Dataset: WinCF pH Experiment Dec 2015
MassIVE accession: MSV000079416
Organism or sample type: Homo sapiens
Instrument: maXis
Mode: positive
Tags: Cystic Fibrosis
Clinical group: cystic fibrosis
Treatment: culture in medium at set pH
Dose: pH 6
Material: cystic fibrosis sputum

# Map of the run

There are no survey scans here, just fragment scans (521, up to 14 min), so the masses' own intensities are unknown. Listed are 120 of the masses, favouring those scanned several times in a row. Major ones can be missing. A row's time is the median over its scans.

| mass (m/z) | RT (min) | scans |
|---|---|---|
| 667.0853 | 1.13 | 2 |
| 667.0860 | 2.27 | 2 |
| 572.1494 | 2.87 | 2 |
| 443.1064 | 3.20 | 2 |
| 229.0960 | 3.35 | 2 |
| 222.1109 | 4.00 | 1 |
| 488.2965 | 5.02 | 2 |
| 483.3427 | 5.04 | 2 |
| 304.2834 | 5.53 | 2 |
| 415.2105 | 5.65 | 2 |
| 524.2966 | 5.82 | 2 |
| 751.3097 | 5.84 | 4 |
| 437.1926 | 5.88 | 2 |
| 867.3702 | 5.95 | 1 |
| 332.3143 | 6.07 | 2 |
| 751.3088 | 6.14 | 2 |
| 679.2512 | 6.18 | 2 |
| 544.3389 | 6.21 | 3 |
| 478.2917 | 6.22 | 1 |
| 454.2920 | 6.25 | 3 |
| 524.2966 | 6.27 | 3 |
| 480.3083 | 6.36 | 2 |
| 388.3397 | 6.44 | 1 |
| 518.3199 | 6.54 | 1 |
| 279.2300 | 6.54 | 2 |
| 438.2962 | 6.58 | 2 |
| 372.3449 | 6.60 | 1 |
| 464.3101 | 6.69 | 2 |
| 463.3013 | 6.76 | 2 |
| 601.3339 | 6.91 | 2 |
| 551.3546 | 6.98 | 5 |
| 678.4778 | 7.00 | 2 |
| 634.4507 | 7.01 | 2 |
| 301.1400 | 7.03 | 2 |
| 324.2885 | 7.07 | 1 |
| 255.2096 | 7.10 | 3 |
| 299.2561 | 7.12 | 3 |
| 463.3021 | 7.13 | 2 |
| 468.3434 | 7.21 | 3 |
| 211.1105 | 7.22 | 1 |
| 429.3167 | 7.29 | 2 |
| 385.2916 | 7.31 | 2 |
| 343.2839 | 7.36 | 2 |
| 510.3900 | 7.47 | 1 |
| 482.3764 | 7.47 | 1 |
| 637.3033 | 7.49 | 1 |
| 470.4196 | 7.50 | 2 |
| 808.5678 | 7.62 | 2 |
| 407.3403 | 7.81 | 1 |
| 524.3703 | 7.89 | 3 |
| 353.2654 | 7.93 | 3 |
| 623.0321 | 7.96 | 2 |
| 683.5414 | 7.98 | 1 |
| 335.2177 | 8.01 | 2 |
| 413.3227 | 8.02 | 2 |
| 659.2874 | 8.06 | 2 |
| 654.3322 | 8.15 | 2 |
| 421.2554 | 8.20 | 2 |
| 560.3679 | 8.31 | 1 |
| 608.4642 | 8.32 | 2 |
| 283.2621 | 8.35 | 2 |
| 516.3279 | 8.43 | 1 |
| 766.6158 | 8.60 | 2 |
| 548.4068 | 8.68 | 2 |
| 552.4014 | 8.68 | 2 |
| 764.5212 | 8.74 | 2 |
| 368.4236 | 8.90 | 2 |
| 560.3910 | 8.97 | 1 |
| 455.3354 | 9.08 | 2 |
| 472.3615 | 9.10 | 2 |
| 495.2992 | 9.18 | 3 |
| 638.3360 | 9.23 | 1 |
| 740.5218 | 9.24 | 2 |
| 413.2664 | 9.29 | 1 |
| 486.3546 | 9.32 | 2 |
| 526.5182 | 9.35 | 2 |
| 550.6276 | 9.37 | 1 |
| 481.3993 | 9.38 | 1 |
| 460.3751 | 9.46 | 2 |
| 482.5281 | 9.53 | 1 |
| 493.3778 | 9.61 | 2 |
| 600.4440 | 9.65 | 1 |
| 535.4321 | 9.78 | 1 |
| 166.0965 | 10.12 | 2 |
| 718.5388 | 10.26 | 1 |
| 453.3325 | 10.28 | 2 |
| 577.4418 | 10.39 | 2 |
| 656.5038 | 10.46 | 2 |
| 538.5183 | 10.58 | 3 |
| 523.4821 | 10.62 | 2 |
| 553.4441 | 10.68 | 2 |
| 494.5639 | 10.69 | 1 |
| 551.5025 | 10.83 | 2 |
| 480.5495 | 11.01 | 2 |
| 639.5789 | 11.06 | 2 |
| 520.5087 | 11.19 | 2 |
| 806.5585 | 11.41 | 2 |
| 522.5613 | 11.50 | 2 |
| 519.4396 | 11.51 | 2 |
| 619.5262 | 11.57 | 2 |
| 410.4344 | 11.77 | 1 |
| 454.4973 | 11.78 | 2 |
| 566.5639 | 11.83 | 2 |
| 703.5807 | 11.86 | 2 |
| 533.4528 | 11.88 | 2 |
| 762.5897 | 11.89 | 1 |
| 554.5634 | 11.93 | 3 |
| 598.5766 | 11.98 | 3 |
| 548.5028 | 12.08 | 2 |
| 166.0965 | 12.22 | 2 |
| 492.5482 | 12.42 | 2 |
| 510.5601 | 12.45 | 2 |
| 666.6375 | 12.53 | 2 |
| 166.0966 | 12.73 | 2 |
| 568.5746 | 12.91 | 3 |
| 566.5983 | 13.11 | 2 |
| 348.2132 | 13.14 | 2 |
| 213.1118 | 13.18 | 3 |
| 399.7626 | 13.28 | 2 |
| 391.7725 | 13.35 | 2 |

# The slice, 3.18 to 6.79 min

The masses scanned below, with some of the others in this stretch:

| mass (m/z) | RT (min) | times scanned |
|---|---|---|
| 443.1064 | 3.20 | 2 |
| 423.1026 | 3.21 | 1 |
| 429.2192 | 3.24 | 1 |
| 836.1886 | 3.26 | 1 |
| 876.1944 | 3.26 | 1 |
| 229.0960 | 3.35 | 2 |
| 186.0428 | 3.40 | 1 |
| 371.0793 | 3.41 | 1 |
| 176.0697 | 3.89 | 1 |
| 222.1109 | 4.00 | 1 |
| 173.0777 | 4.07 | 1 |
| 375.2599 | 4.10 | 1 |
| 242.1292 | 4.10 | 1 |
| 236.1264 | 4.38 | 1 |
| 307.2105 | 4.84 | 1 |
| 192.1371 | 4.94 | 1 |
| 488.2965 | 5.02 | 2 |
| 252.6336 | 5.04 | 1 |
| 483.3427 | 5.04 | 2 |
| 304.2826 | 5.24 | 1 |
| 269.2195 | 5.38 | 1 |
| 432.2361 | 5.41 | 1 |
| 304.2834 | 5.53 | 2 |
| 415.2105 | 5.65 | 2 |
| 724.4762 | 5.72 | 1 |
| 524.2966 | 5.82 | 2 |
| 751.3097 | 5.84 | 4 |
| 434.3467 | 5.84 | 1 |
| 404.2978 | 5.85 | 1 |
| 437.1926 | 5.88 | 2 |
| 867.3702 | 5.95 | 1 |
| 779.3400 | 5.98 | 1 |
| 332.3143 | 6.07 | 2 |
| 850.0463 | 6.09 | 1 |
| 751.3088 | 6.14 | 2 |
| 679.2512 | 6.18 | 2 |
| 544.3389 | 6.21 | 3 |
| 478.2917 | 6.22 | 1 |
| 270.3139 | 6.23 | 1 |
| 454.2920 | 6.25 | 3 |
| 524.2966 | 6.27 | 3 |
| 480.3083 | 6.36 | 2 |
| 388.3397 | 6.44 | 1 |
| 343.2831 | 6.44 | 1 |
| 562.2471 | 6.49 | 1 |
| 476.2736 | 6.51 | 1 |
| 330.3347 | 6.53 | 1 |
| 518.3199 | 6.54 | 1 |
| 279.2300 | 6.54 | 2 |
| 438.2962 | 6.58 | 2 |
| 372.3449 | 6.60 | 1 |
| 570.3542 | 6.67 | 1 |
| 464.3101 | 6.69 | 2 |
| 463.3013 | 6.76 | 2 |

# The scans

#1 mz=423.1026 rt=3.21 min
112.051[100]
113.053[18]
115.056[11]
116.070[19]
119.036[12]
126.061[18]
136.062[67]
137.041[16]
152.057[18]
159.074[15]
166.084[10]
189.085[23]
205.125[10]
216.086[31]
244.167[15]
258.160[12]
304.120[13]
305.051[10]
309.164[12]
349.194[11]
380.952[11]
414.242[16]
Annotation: Fragments with one fitting formula: 116.070 C5H10NO2+. No formula scored well. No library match.

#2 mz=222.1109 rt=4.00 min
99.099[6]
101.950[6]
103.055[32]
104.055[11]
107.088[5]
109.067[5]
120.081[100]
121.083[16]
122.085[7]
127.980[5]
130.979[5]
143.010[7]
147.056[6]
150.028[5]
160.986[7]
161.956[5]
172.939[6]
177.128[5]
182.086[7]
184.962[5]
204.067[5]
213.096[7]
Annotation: C12H16NO3+; most likely C12H15NO3 as [M+H]+. No structure assigned. (p = 0.84).
Peak formulas, by exact mass: 103.055: C8H7+; 120.081: C8H10N+

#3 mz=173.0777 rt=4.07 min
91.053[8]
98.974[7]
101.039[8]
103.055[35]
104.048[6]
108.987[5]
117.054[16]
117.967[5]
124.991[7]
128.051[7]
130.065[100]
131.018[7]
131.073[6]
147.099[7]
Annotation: Fragments with one fitting formula: 117.054 C5H9O3+, 104.048 C7H6N+. No formula scored well. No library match.

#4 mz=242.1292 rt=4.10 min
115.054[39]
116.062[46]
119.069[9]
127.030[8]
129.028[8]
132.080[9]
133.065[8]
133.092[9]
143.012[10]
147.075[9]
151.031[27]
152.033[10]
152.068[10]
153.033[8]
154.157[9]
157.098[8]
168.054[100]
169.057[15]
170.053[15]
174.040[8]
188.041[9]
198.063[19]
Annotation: The ion is C13H21ClNO+. Some main peaks are unassigned, so the spectrum may be mixed.

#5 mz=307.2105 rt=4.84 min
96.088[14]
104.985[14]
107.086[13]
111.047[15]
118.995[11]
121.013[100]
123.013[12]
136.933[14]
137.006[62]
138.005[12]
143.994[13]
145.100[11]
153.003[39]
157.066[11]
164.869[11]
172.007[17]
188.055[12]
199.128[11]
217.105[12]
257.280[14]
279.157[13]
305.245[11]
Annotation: Fragments with one fitting formula: 107.086 C8H11+. No formula scored well. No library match.

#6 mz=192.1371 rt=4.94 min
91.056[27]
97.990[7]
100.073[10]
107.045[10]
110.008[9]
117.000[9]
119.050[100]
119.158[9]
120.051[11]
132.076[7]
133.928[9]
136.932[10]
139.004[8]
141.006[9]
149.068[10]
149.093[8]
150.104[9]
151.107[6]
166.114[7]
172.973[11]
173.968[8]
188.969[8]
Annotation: The ion is C12H18NO+. (p = 1.00).
Peak formulas, by exact mass: 119.050: C8H7O+ (loss of C4H11N)

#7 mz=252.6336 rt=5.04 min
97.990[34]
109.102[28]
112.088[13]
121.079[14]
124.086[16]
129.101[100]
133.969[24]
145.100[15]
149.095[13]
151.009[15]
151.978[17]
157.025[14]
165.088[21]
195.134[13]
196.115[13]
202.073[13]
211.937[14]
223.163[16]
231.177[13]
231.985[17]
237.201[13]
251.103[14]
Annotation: No formula scored well. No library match.

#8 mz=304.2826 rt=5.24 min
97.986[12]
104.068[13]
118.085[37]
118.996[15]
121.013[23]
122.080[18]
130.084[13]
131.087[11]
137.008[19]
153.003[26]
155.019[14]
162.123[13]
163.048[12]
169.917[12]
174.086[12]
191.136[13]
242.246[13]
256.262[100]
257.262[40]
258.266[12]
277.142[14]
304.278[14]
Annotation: Ion formula probably C17H38NO3+. Some main peaks are unassigned, so the spectrum may be mixed.

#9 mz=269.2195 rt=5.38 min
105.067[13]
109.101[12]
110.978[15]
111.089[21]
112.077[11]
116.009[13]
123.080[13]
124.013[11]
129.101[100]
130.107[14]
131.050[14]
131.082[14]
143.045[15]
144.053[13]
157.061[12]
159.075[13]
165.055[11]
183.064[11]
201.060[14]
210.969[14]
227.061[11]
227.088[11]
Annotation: No formula scored well. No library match.

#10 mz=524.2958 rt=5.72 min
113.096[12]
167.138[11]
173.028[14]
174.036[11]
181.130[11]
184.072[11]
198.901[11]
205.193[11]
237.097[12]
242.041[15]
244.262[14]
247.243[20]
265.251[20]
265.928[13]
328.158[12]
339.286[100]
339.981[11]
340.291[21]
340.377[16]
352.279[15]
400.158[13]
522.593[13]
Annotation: A weak lead: LPS 18:1, C24H46NO9P, [M+H]+.

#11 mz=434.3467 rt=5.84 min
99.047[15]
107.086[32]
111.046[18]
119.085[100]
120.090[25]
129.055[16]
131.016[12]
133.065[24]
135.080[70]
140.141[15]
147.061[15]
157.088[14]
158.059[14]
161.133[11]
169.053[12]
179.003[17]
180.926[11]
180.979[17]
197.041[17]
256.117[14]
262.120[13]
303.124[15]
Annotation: Fragments with one fitting formula: 161.133 C12H17+, 129.055 C6H9O3+, 119.085 C9H11+, 107.086 C8H11+. Ranked ion formulas (unconfirmed): C23H48NO6+, score 0.22. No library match.

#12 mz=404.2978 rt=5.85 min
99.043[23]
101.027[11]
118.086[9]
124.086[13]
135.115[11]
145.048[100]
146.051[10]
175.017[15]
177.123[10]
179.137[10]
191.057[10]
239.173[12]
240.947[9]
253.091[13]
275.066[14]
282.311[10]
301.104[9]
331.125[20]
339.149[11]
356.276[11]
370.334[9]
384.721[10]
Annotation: Fragments with one fitting formula: 118.086 C5H12NO2+. No formula scored well. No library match.

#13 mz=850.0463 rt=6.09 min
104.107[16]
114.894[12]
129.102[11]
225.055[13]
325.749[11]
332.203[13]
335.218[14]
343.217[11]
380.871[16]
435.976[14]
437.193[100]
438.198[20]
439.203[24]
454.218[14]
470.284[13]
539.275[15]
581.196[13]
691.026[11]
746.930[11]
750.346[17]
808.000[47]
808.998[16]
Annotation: Neutral losses: C3H6 to 808.000. Fragments with one fitting formula: 129.102 C6H13N2O+, 104.107 C5H14NO+. Commonly read as 104.107 (choline), though other structures fit. No formula scored well. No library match.

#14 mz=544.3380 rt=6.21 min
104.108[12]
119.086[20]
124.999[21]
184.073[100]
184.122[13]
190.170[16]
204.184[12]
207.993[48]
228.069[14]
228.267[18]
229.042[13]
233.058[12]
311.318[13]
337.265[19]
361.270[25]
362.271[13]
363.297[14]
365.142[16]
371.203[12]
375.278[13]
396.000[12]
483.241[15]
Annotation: LPC 20:4, C28H50NO7P, [M+H]+; lysophosphatidylcholine by its class-specific fragments.
Peak formulas, by exact mass: 119.086: C9H11+; 124.999: C2H6O4P+; 184.073: C5H15NO4P+; 228.267: C15H34N+; 233.058: C16H9O2+; 361.270: C23H37O3+

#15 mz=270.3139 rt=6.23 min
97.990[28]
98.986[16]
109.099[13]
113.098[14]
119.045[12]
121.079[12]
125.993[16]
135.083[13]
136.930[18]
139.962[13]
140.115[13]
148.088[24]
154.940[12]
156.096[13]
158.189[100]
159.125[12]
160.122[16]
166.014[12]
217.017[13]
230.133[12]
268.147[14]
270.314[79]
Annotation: The ion is C18H40N+. Some main peaks are unassigned, so the spectrum may be mixed.

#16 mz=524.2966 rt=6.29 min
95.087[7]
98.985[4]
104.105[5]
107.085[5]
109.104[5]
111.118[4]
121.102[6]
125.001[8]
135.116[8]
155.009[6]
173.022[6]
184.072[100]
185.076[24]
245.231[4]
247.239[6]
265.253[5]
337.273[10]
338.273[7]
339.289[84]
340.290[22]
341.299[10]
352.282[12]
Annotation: [M+H]+ of LPS 18:1, C24H46NO9P. (p = 0.95).
Peak formulas, by exact mass: 98.985: H4O4P+; 107.085: C8H11+; 121.102: C9H13+; 135.116: C10H15+; 155.009: C3H8O5P+; 184.072: C5H15NO4P+; 247.239: C18H31+; 265.253: C18H33O+; 337.273: C21H37O3+; 339.289: C21H39O3+; 352.282: C21H38NO3+

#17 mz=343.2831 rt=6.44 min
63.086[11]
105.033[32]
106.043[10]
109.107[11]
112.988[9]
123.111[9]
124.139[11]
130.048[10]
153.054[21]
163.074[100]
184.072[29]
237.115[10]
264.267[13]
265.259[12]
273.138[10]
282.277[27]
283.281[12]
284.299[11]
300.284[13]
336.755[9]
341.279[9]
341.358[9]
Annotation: Ranked ion formulas (unconfirmed): C20H39O4+, score 0.21. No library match.

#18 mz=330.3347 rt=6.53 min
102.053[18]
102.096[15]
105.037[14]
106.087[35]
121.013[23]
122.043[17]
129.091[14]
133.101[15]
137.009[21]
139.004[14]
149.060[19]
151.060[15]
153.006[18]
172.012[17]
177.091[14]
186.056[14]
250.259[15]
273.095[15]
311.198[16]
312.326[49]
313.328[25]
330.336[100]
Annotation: The ion is C20H44NO2+. Some main peaks are unassigned, so the spectrum may be mixed.

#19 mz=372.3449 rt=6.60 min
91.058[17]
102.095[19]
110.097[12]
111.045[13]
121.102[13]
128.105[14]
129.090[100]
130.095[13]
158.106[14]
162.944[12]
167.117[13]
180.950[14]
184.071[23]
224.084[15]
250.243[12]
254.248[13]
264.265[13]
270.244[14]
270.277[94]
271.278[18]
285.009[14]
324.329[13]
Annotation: The ion is C22H46NO3+. Some main peaks are unassigned, so the spectrum may be mixed.

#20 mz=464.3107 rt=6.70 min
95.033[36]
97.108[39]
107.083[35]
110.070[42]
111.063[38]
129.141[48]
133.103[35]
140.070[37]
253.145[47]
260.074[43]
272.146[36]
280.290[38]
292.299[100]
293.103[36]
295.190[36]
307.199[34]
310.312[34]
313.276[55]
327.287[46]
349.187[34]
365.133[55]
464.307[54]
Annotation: Ion formula probably C23H47NO6P+. This scan alone may not settle the call.

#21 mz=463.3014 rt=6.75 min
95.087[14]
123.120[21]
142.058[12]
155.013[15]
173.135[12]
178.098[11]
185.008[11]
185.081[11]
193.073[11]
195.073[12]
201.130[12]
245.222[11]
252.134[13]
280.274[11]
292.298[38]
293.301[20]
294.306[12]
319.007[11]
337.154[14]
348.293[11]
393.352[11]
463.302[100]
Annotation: No formula scored well. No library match.

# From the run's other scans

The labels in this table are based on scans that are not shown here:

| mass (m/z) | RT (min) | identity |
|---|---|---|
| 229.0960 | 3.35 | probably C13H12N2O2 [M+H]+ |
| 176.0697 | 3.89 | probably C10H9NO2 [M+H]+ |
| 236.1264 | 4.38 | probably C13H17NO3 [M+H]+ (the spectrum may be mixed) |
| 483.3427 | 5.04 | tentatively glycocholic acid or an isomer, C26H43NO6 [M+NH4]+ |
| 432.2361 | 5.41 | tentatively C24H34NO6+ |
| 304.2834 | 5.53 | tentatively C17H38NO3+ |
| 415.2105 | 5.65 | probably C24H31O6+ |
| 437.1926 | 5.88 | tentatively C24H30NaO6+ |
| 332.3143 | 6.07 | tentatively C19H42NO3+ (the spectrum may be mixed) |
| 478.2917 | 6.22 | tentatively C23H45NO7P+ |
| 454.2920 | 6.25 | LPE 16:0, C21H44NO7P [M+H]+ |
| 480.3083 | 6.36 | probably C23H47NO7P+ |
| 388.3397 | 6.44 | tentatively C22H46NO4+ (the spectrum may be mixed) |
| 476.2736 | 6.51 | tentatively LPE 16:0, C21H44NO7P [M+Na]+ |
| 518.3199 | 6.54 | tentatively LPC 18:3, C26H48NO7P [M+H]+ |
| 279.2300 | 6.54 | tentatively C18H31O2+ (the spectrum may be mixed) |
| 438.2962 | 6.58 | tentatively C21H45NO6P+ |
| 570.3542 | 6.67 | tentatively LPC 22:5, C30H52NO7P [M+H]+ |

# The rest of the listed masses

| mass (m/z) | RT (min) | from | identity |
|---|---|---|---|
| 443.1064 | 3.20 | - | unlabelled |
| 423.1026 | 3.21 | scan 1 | unlabelled |
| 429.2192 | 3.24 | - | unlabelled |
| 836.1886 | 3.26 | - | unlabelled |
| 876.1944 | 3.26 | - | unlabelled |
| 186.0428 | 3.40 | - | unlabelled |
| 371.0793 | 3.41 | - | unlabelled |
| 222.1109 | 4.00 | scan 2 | probably C12H15NO3 [M+H]+ |
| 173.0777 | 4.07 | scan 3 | unlabelled |
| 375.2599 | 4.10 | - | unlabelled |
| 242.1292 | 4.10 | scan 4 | probably C13H21ClNO+ (the spectrum may be mixed) |
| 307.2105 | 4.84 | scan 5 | unlabelled |
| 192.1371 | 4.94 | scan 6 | C12H18NO+ |
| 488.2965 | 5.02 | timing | probably [M+Na]+ of the molecule that gives 483.3427 (tentatively glycocholic acid or an isomer) |
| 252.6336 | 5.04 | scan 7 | unlabelled |
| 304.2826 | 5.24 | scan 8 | tentatively C17H38NO3+ (the spectrum may be mixed) |
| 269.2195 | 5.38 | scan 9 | unlabelled |
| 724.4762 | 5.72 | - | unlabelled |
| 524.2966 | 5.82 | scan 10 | tentatively LPS 18:1, C24H46NO9P [M+H]+ |
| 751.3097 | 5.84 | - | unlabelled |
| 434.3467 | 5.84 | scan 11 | unlabelled |
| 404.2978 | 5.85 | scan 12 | unlabelled |
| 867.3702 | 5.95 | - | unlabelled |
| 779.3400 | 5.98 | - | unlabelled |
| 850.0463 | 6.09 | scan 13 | unlabelled |
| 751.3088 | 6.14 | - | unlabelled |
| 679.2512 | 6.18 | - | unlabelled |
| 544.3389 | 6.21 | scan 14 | LPC 20:4, C28H50NO7P [M+H]+ |
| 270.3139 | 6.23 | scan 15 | probably C18H40N+ (the spectrum may be mixed) |
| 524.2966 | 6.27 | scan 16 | LPS 18:1, C24H46NO9P [M+H]+ |
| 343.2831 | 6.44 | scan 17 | unlabelled |
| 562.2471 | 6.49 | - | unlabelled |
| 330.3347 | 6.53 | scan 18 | probably C20H44NO2+ (the spectrum may be mixed) |
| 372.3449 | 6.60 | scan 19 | probably C22H46NO3+ (the spectrum may be mixed) |
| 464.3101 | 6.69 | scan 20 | tentatively C23H47NO6P+ |
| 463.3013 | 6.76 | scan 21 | unlabelled |

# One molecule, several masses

- At 5.04 min, 2 masses probably come from one molecule, tentatively glycocholic acid or an isomer (C26H43NO6): 483.3427 [M+NH4]+ and 488.2965 [M+Na]+.